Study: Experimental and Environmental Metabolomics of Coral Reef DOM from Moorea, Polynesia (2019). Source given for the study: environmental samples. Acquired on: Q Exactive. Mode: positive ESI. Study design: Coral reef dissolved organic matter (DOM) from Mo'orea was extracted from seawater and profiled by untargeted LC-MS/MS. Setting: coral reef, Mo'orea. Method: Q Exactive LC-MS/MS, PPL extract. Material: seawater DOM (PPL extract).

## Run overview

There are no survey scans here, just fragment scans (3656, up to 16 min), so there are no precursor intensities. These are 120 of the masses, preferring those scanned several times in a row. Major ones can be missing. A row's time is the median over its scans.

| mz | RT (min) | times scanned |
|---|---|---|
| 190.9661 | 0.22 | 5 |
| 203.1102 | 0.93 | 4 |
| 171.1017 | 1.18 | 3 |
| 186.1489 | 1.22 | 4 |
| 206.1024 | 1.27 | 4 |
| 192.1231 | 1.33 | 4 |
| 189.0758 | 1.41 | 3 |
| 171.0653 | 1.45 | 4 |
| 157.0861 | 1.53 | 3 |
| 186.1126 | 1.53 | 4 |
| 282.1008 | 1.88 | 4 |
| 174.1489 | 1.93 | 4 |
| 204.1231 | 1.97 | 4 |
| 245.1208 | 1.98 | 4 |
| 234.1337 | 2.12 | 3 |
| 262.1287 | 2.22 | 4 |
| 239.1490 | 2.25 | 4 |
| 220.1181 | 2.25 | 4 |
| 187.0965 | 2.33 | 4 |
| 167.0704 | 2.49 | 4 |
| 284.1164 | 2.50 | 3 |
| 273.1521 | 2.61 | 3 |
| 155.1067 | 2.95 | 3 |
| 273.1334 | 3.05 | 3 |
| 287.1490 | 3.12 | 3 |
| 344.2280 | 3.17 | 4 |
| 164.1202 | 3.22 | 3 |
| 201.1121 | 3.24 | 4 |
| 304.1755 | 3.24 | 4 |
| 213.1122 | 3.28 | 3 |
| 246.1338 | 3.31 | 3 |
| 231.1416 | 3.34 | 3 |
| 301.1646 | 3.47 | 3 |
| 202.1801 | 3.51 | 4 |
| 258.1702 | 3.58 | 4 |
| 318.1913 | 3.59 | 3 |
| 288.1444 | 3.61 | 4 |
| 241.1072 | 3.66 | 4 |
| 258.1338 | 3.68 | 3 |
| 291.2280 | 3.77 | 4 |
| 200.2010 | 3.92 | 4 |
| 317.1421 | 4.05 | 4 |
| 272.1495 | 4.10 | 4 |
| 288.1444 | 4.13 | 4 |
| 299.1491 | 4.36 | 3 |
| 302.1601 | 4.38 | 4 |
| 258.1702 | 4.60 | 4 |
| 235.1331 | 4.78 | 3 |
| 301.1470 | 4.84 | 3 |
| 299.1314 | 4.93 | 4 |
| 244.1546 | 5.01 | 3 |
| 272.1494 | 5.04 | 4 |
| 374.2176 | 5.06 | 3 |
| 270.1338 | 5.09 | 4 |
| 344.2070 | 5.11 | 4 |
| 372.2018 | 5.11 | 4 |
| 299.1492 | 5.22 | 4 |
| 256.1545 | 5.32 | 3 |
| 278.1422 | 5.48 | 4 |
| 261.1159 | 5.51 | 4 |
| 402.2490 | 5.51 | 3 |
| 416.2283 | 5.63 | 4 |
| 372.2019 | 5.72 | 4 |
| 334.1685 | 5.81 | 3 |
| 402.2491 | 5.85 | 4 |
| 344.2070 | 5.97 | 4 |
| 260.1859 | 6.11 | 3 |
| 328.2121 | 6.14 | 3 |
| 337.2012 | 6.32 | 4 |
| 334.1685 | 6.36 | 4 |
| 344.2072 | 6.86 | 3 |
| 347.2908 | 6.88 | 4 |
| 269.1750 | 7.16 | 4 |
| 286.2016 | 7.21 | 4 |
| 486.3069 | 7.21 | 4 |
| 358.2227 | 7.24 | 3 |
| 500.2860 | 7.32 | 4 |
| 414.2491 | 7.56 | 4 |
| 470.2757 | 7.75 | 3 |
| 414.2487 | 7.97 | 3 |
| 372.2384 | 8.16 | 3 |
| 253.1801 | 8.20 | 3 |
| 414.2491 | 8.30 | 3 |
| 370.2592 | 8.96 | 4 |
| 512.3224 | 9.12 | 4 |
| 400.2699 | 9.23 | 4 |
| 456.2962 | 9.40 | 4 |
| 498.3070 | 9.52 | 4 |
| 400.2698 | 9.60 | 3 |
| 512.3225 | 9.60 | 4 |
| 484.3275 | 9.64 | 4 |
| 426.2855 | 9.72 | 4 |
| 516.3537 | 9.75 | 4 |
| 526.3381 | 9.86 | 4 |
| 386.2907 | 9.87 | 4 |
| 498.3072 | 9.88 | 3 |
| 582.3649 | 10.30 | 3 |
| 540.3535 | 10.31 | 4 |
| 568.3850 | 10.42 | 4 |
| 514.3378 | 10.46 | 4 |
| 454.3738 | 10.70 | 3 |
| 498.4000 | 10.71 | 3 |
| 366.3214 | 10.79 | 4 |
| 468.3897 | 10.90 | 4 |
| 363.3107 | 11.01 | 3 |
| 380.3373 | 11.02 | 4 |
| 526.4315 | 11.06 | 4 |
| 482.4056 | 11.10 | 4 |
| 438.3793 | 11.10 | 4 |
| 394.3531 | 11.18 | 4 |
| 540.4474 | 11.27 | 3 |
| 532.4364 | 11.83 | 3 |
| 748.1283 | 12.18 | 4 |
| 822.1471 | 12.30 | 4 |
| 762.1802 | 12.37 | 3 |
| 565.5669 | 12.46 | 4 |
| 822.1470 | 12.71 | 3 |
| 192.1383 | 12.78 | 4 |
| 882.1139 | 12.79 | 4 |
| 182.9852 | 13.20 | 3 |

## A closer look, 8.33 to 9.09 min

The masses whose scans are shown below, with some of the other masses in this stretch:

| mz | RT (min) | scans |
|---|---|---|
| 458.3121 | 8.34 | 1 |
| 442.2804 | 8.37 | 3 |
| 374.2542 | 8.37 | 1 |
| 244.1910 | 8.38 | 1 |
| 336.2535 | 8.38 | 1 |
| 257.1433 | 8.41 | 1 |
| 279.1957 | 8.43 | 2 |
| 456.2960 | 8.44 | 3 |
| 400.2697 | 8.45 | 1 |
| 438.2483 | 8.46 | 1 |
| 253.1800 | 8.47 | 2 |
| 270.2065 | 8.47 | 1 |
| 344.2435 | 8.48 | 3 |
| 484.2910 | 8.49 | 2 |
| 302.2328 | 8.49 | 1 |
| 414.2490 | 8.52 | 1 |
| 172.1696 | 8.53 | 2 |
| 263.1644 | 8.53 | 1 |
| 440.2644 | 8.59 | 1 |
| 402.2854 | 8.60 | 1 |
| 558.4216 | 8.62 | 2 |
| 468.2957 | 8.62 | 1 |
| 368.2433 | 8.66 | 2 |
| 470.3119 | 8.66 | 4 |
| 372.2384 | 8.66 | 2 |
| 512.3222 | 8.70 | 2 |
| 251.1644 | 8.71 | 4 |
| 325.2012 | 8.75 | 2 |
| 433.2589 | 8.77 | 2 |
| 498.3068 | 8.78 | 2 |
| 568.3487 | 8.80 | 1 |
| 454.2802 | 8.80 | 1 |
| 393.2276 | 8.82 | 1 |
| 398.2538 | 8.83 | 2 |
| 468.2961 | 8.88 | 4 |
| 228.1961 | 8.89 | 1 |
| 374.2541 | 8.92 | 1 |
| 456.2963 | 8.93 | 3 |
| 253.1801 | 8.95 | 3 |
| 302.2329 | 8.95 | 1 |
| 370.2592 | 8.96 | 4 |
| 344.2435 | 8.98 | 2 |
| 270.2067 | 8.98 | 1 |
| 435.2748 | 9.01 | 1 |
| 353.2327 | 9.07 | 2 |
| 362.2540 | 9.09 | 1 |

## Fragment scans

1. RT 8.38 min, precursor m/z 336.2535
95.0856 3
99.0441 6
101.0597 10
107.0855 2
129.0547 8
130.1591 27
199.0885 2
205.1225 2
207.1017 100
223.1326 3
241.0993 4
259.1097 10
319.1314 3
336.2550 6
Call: Ion formula C20H34NO3+; adduct and structure open.
Peaks:
336.2550 precursor
207.1017 C12H15O3+
130.1591 C8H20N+
129.0547 C6H9O3+
101.0597 C5H9O2+
99.0441 C5H7O2+

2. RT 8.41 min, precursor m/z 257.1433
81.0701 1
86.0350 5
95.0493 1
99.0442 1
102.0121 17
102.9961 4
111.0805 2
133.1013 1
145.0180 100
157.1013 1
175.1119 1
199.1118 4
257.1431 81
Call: Ion C11H21N4OS+, likely [M+H]+ of C11H20N4OS; structure open.
Candidates for C11H20N4OS [M+H]+, with the chance of each:
CCCCCCCCSc1nc(N)[nH]c(=O)n1 (in silico) (10%)
CCCCCCCCOc1nc(=S)nc(N)[nH]1 (in silico) (4%)
not listed (86%)

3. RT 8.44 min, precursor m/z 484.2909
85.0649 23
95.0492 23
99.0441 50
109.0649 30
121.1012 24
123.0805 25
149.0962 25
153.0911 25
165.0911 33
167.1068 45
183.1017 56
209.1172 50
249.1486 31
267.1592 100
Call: Ion C25H42NO8+, likely [M+NH4]+ of C25H38O8; structure open.
Peaks:
267.1592 C15H23O4+
249.1486 C15H21O3+
209.1172 C12H17O3+
183.1017 C10H15O3+
109.0649 C7H9O+
99.0441 C5H7O2+
95.0492 C6H7O+
85.0649 C5H9O+

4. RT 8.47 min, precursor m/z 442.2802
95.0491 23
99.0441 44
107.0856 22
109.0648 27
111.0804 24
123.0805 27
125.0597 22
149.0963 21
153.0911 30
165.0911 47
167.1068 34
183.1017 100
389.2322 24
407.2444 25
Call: Ion formula C23H40NO7+; adduct and structure open.
Peaks:
407.2444 C23H35O6+
389.2322 C23H33O5+
183.1017 C10H15O3+
111.0804 C7H11O+
109.0648 C7H9O+
107.0856 C8H11+
99.0441 C5H7O2+
95.0491 C6H7O+

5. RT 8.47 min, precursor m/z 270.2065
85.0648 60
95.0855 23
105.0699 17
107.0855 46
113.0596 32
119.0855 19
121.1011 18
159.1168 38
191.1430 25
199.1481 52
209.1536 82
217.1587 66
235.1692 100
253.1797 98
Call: Ion C15H28NO3+, likely [M+NH4]+ of C15H24O3; structure open.
Peaks:
253.1797 C15H25O3+
235.1692 C15H23O2+
217.1587 C15H21O+
209.1536 C13H21O2+
199.1481 C15H19+
191.1430 C13H19O+
159.1168 C12H15+
119.0855 C9H11+
113.0596 C6H9O2+
107.0855 C8H11+
105.0699 C8H9+
95.0855 C7H11+
85.0648 C5H9O+

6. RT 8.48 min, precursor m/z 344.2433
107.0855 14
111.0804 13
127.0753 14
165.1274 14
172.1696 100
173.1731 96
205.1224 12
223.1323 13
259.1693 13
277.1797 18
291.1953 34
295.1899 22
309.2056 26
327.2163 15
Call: Ion formula C18H34NO5+; adduct and structure open.
Peaks:
327.2163 C18H31O5+
309.2056 C18H29O4+
295.1899 C17H27O4+
291.1953 C18H27O3+
277.1797 C17H25O3+
259.1693 C17H23O2+
172.1696 C10H22NO+
165.1274 C11H17O+
111.0804 C7H11O+
107.0855 C8H11+

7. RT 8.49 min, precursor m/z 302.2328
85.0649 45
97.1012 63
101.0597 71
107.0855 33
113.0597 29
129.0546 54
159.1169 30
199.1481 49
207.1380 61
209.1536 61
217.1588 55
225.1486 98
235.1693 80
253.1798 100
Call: Ion formula C16H32NO4+; adduct and structure open.
Peaks:
253.1798 C15H25O3+
235.1693 C15H23O2+
225.1486 C13H21O3+
217.1588 C15H21O+
209.1536 C13H21O2+
207.1380 C13H19O2+
199.1481 C15H19+
159.1169 C12H15+
129.0546 C6H9O3+
113.0597 C6H9O2+
107.0855 C8H11+
101.0597 C5H9O2+
97.1012 C7H13+
85.0649 C5H9O+

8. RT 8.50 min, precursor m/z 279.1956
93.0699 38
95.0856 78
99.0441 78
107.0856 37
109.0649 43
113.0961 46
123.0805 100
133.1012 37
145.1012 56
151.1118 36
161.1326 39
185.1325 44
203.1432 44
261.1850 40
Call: Ion formula C17H27O3+; adduct and structure open.
Peaks:
261.1850 C17H25O2+
203.1432 C14H19O+
185.1325 C14H17+
161.1326 C12H17+
113.0961 C7H13O+
109.0649 C7H9O+
107.0856 C8H11+
99.0441 C5H7O2+
95.0856 C7H11+
93.0699 C7H9+

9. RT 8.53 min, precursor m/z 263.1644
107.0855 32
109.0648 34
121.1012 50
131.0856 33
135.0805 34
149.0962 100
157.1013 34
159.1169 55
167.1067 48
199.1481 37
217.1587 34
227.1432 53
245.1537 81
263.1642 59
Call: Ion formula C16H23O3+; adduct and structure open.
Peaks:
263.1642 precursor
245.1537 C16H21O2+
227.1432 C16H19O+
217.1587 C15H21O+
199.1481 C15H19+
159.1169 C12H15+
157.1013 C12H13+
131.0856 C10H11+
109.0648 C7H9O+
107.0855 C8H11+

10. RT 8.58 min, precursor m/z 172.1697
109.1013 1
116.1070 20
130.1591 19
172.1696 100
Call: Ion C10H22NO+, likely [M+H]+ of C10H21NO; structure open.
Candidates for C10H21NO [M+H]+, with the chance of each:
N,N-Dibutylacetamide, CCCCN(CCCC)C(C)=O (17%)
not listed (83%)
Peaks:
172.1696 precursor
130.1591 C8H20N+
116.1070 C6H14NO+

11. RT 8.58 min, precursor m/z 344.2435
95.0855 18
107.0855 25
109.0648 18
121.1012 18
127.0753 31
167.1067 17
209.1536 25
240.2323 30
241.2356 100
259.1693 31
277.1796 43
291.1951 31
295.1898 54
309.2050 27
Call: Ion formula C18H34NO5+; adduct and structure open.
Peaks:
295.1898 C17H27O4+
291.1951 C18H27O3+
277.1796 C17H25O3+
259.1693 C17H23O2+
240.2323 C15H30NO+
209.1536 C13H21O2+
109.0648 C7H9O+
107.0855 C8H11+
95.0855 C7H11+

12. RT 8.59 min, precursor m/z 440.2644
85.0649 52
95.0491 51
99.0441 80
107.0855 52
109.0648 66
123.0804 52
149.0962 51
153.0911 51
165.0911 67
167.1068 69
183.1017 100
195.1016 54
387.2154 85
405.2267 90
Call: Ion C23H38NO7+, likely [M+NH4]+ of C23H34O7; structure open.
Peaks:
405.2267 C23H33O6+
195.1016 C11H15O3+
183.1017 C10H15O3+
109.0648 C7H9O+
107.0855 C8H11+
99.0441 C5H7O2+
95.0491 C6H7O+
85.0649 C5H9O+

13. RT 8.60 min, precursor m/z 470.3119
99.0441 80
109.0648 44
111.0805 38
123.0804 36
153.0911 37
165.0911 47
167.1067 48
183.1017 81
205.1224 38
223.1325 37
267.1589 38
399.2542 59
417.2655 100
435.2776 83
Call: Ion C25H44NO7+, likely [M+NH4]+ of C25H40O7; structure open.
Peaks:
399.2542 C25H35O4+
267.1589 C15H23O4+
223.1325 C13H19O3+
205.1224 C13H17O2+
183.1017 C10H15O3+
111.0805 C7H11O+
109.0648 C7H9O+
99.0441 C5H7O2+

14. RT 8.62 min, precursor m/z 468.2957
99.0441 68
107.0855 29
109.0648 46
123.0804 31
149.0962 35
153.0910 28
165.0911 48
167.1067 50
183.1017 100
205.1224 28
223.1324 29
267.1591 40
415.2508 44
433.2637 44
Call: Ion C25H42NO7+, likely [M+NH4]+ of C25H38O7; structure open.
Peaks:
267.1591 C15H23O4+
223.1324 C13H19O3+
205.1224 C13H17O2+
183.1017 C10H15O3+
109.0648 C7H9O+
107.0855 C8H11+
99.0441 C5H7O2+

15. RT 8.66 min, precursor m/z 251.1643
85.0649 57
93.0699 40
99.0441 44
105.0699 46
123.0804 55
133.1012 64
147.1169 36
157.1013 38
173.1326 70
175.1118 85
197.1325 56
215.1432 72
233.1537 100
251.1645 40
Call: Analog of parthenolide (C=C1C(=O)OC2C1CCC(C)=CCCC1(C)OC21); mass difference +2.0157, +H2. That gives C15H22O3 ([M+H]+). The formula is firmer than the structure.
Peaks:
251.1645 precursor
233.1537 C15H21O2+
215.1432 C15H19O+
197.1325 C15H17+
175.1118 C12H15O+
173.1326 C13H17+
157.1013 C12H13+
147.1169 C11H15+
105.0699 C8H9+
93.0699 C7H9+

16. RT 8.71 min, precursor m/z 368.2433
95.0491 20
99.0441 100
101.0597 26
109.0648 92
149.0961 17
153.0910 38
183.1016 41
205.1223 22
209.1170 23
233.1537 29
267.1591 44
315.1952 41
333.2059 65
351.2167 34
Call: Ion C20H34NO5+, likely [M+NH4]+ of C20H30O5; structure open.
Peaks:
351.2167 C20H31O5+
333.2059 C20H29O4+
315.1952 C20H27O3+
267.1591 C15H23O4+
233.1537 C15H21O2+
209.1170 C12H17O3+
205.1223 C13H17O2+
183.1016 C10H15O3+
109.0648 C7H9O+
101.0597 C5H9O2+
99.0441 C5H7O2+
95.0491 C6H7O+

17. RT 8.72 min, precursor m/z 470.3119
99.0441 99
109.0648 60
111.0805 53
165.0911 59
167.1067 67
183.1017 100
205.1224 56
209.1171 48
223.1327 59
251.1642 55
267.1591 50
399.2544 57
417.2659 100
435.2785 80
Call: Ion C25H44NO7+, likely [M+NH4]+ of C25H40O7; structure open.
Peaks:
399.2544 C25H35O4+
267.1591 C15H23O4+
251.1642 C15H23O3+
223.1327 C13H19O3+
209.1171 C12H17O3+
205.1224 C13H17O2+
183.1017 C10H15O3+
111.0805 C7H11O+
109.0648 C7H9O+
99.0441 C5H7O2+

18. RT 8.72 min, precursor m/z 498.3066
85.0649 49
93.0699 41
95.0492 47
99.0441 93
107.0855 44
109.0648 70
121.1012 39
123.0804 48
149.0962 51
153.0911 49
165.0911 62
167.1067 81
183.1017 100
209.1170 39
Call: Ion C26H44NO8+, likely [M+NH4]+ of C26H40O8; structure open.
Peaks:
209.1170 C12H17O3+
183.1017 C10H15O3+
109.0648 C7H9O+
107.0855 C8H11+
99.0441 C5H7O2+
95.0492 C6H7O+
93.0699 C7H9+
85.0649 C5H9O+

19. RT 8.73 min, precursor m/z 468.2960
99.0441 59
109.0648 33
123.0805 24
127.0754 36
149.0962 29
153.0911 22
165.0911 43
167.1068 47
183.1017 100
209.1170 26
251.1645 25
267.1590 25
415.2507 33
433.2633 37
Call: Ion C25H42NO7+, likely [M+NH4]+ of C25H38O7; structure open.
Peaks:
267.1590 C15H23O4+
251.1645 C15H23O3+
209.1170 C12H17O3+
183.1017 C10H15O3+
109.0648 C7H9O+
99.0441 C5H7O2+

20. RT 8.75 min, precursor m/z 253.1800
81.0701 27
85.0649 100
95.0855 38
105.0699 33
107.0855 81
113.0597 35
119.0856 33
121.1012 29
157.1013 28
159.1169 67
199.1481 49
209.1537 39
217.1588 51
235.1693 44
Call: Ion formula C15H25O3+; adduct and structure open.
Peaks:
235.1693 C15H23O2+
217.1588 C15H21O+
209.1537 C13H21O2+
199.1481 C15H19+
159.1169 C12H15+
157.1013 C12H13+
119.0856 C9H11+
113.0597 C6H9O2+
107.0855 C8H11+
105.0699 C8H9+
95.0855 C7H11+
85.0649 C5H9O+
81.0701 C6H9+

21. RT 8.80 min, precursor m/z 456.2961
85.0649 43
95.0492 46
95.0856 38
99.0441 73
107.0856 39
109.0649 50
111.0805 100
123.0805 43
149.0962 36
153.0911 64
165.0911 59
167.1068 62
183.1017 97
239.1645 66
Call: Ion C24H42NO7+, likely [M+NH4]+ of C24H38O7; structure open.
Peaks:
239.1645 C14H23O3+
183.1017 C10H15O3+
111.0805 C7H11O+
109.0649 C7H9O+
107.0856 C8H11+
99.0441 C5H7O2+
95.0856 C7H11+
95.0492 C6H7O+
85.0649 C5H9O+

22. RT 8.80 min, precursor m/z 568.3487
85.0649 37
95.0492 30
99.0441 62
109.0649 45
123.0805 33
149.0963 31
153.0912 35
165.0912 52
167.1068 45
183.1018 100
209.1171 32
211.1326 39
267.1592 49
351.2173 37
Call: Ion C30H50NO9+, likely [M+NH4]+ of C30H46O9; structure open.
Peaks:
351.2173 C20H31O5+
267.1592 C15H23O4+
211.1326 C12H19O3+
209.1171 C12H17O3+
183.1018 C10H15O3+
109.0649 C7H9O+
99.0441 C5H7O2+
95.0492 C6H7O+
85.0649 C5H9O+

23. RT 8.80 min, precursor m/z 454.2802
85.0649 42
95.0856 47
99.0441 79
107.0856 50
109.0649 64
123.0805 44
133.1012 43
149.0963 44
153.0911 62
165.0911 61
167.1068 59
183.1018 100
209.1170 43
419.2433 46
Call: Ion C24H40NO7+, likely [M+NH4]+ of C24H36O7; structure open.
Peaks:
419.2433 C24H35O6+
209.1170 C12H17O3+
183.1018 C10H15O3+
109.0649 C7H9O+
107.0856 C8H11+
99.0441 C5H7O2+
95.0856 C7H11+
85.0649 C5H9O+

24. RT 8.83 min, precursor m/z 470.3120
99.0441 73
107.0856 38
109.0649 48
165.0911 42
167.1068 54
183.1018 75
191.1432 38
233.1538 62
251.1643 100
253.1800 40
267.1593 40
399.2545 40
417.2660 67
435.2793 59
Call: Ion C25H44NO7+, likely [M+NH4]+ of C25H40O7; structure open.
Peaks:
399.2545 C25H35O4+
267.1593 C15H23O4+
253.1800 C15H25O3+
251.1643 C15H23O3+
233.1538 C15H21O2+
191.1432 C13H19O+
183.1018 C10H15O3+
109.0649 C7H9O+
107.0856 C8H11+
99.0441 C5H7O2+

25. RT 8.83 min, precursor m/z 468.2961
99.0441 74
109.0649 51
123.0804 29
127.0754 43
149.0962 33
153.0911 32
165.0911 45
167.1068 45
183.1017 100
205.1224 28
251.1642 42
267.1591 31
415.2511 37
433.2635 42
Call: Ion C25H42NO7+, likely [M+NH4]+ of C25H38O7; structure open.
Peaks:
267.1591 C15H23O4+
251.1642 C15H23O3+
205.1224 C13H17O2+
183.1017 C10H15O3+
109.0649 C7H9O+
99.0441 C5H7O2+

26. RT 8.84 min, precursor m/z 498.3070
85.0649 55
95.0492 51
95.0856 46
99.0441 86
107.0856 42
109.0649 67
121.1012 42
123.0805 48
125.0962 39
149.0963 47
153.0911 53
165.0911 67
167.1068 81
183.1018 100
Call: Ion C26H44NO8+, likely [M+NH4]+ of C26H40O8; structure open.
Peaks:
183.1018 C10H15O3+
109.0649 C7H9O+
107.0856 C8H11+
99.0441 C5H7O2+
95.0856 C7H11+
95.0492 C6H7O+
85.0649 C5H9O+

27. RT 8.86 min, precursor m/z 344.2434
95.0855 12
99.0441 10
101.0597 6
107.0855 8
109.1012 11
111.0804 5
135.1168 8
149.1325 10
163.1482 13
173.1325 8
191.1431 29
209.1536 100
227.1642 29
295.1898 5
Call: Ion C18H34NO5+, likely [M+NH4]+ of C18H30O5; structure open.
Peaks:
295.1898 C17H27O4+
227.1642 C13H23O3+
209.1536 C13H21O2+
173.1325 C13H17+
163.1482 C12H19+
149.1325 C11H17+
135.1168 C10H15+
111.0804 C7H11O+
109.1012 C8H13+
107.0855 C8H11+
101.0597 C5H9O2+
99.0441 C5H7O2+
95.0855 C7H11+

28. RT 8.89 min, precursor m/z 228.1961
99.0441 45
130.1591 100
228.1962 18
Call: Ion C13H26NO2+, likely [M+H]+ of C13H25NO2; structure open.
Candidates for C13H25NO2 [M+H]+, with the chance of each:
N-octyl-4-oxopentanamide, CCCCCCCCNC(=O)CCC(C)=O (35%)
not listed (65%)
Peaks:
228.1962 precursor
130.1591 C8H20N+
99.0441 C5H7O2+

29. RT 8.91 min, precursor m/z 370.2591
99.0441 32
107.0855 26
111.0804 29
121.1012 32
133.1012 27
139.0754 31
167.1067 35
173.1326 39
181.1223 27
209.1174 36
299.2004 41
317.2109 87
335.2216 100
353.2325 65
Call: Ion C20H36NO5+, likely [M+NH4]+ of C20H32O5; structure open.
Peaks:
353.2325 C20H33O5+
335.2216 C20H31O4+
317.2109 C20H29O3+
299.2004 C20H27O2+
209.1174 C12H17O3+
181.1223 C11H17O2+
173.1326 C13H17+
111.0804 C7H11O+
107.0855 C8H11+
99.0441 C5H7O2+

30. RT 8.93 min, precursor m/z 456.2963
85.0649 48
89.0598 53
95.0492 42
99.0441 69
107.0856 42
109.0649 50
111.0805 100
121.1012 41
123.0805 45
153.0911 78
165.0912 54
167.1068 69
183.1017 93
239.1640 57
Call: Ion C24H42NO7+, likely [M+NH4]+ of C24H38O7; structure open.
Peaks:
239.1640 C14H23O3+
183.1017 C10H15O3+
111.0805 C7H11O+
109.0649 C7H9O+
107.0856 C8H11+
99.0441 C5H7O2+
95.0492 C6H7O+
85.0649 C5H9O+

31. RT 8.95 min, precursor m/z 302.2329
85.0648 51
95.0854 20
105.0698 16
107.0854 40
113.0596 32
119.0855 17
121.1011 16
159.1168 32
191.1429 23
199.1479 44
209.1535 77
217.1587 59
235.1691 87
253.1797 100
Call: Ion formula C16H32NO4+; adduct and structure open.
Peaks:
253.1797 C15H25O3+
235.1691 C15H23O2+
217.1587 C15H21O+
209.1535 C13H21O2+
199.1479 C15H19+
191.1429 C13H19O+
159.1168 C12H15+
119.0855 C9H11+
113.0596 C6H9O2+
107.0854 C8H11+
105.0698 C8H9+
95.0854 C7H11+
85.0648 C5H9O+

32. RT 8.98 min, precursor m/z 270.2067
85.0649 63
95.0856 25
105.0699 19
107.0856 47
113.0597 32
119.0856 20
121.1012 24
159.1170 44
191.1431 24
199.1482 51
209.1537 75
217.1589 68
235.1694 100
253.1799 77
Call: Ion C15H28NO3+, likely [M+NH4]+ of C15H24O3; structure open.
Peaks:
253.1799 C15H25O3+
235.1694 C15H23O2+
217.1589 C15H21O+
209.1537 C13H21O2+
199.1482 C15H19+
191.1431 C13H19O+
159.1170 C12H15+
119.0856 C9H11+
113.0597 C6H9O2+
107.0856 C8H11+
105.0699 C8H9+
95.0856 C7H11+
85.0649 C5H9O+

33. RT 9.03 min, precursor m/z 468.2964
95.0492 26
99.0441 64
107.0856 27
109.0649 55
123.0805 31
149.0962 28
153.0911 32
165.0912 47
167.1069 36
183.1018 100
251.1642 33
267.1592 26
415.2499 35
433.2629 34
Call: Ion C25H42NO7+, likely [M+NH4]+ of C25H38O7; structure open.
Peaks:
267.1592 C15H23O4+
251.1642 C15H23O3+
183.1018 C10H15O3+
109.0649 C7H9O+
107.0856 C8H11+
99.0441 C5H7O2+
95.0492 C6H7O+

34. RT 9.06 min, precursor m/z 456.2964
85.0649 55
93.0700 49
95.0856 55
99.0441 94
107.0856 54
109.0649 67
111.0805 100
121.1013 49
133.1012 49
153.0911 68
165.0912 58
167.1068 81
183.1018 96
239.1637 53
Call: Ion C24H42NO7+, likely [M+NH4]+ of C24H38O7; structure open.
Peaks:
239.1637 C14H23O3+
183.1018 C10H15O3+
111.0805 C7H11O+
109.0649 C7H9O+
107.0856 C8H11+
99.0441 C5H7O2+
95.0856 C7H11+
93.0700 C7H9+
85.0649 C5H9O+

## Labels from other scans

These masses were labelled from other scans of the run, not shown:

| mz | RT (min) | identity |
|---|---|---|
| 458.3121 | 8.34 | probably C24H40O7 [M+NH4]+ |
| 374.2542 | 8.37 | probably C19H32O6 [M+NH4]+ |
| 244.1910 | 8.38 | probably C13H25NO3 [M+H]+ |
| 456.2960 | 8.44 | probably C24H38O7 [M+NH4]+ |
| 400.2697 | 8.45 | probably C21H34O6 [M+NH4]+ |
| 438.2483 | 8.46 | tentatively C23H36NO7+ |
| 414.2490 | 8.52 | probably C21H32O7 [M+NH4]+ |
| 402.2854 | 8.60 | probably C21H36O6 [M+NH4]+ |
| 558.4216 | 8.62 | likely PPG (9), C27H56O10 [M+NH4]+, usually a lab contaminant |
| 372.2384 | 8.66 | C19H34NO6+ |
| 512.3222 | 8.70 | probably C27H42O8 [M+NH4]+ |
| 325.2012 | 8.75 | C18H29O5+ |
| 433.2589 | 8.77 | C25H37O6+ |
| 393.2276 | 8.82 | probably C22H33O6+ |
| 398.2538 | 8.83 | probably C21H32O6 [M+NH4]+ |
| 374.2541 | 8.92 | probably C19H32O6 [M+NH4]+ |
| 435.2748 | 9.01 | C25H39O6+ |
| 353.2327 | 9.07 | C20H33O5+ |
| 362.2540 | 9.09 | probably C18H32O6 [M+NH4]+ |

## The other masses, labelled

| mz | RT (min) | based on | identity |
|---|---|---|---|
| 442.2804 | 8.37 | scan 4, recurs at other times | C23H40NO7+ (perhaps background, or a peak's tail) |
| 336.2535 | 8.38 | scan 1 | C20H34NO3+ |
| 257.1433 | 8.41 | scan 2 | probably C11H20N4OS [M+H]+ |
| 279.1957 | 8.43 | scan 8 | C17H27O3+ |
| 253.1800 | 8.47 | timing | probably [M+H]+ of the molecule that gives 270.2065 (C15H24O3) |
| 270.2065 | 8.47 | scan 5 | probably C15H24O3 [M+NH4]+ |
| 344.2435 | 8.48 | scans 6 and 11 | C18H34NO5+ |
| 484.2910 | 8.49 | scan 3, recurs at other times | probably C25H38O8 [M+NH4]+ (perhaps background, or a peak's tail) |
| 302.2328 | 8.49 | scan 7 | C16H32NO4+ |
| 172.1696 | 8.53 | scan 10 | probably C10H21NO [M+H]+ |
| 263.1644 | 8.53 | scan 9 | C16H23O3+ |
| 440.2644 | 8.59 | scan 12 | probably C23H34O7 [M+NH4]+ |
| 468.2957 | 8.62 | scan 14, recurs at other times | probably C25H38O7 [M+NH4]+ (perhaps background, or a peak's tail) |
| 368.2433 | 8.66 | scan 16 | probably C20H30O5 [M+NH4]+ |
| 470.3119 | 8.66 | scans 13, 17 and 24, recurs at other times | probably C25H40O7 [M+NH4]+ (perhaps background, or a peak's tail) |
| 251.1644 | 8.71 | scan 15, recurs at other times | probably C15H22O3 [M+H]+ (perhaps background, or a peak's tail) |
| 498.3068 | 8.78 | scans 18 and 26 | probably C26H40O8 [M+NH4]+ |
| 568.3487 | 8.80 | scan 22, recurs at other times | probably C30H46O9 [M+NH4]+ (perhaps background, or a peak's tail) |
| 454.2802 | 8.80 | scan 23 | probably C24H36O7 [M+NH4]+ |
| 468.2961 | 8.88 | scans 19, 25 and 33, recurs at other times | probably C25H38O7 [M+NH4]+ (perhaps background, or a peak's tail) |
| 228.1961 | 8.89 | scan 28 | probably C13H25NO2 [M+H]+ |
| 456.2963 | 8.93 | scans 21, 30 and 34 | probably C24H38O7 [M+NH4]+ |
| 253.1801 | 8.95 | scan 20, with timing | probably [M+H]+ of the molecule that gives 270.2067 (C15H24O3) |
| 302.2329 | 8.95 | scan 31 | C16H32NO4+ |
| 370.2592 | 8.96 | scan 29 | probably C20H32O5 [M+NH4]+ |
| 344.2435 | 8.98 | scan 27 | probably C18H30O5 [M+NH4]+ |
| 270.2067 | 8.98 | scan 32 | probably C15H24O3 [M+NH4]+ |

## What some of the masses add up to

- At 8.47 min, 2 masses probably come from one molecule, C15H24O3: 270.2065 [M+NH4]+ and 253.1800 [M+H]+.
- At 8.98 min, 2 masses probably come from one molecule, C15H24O3: 270.2067 [M+NH4]+ and 253.1801 [M+H]+.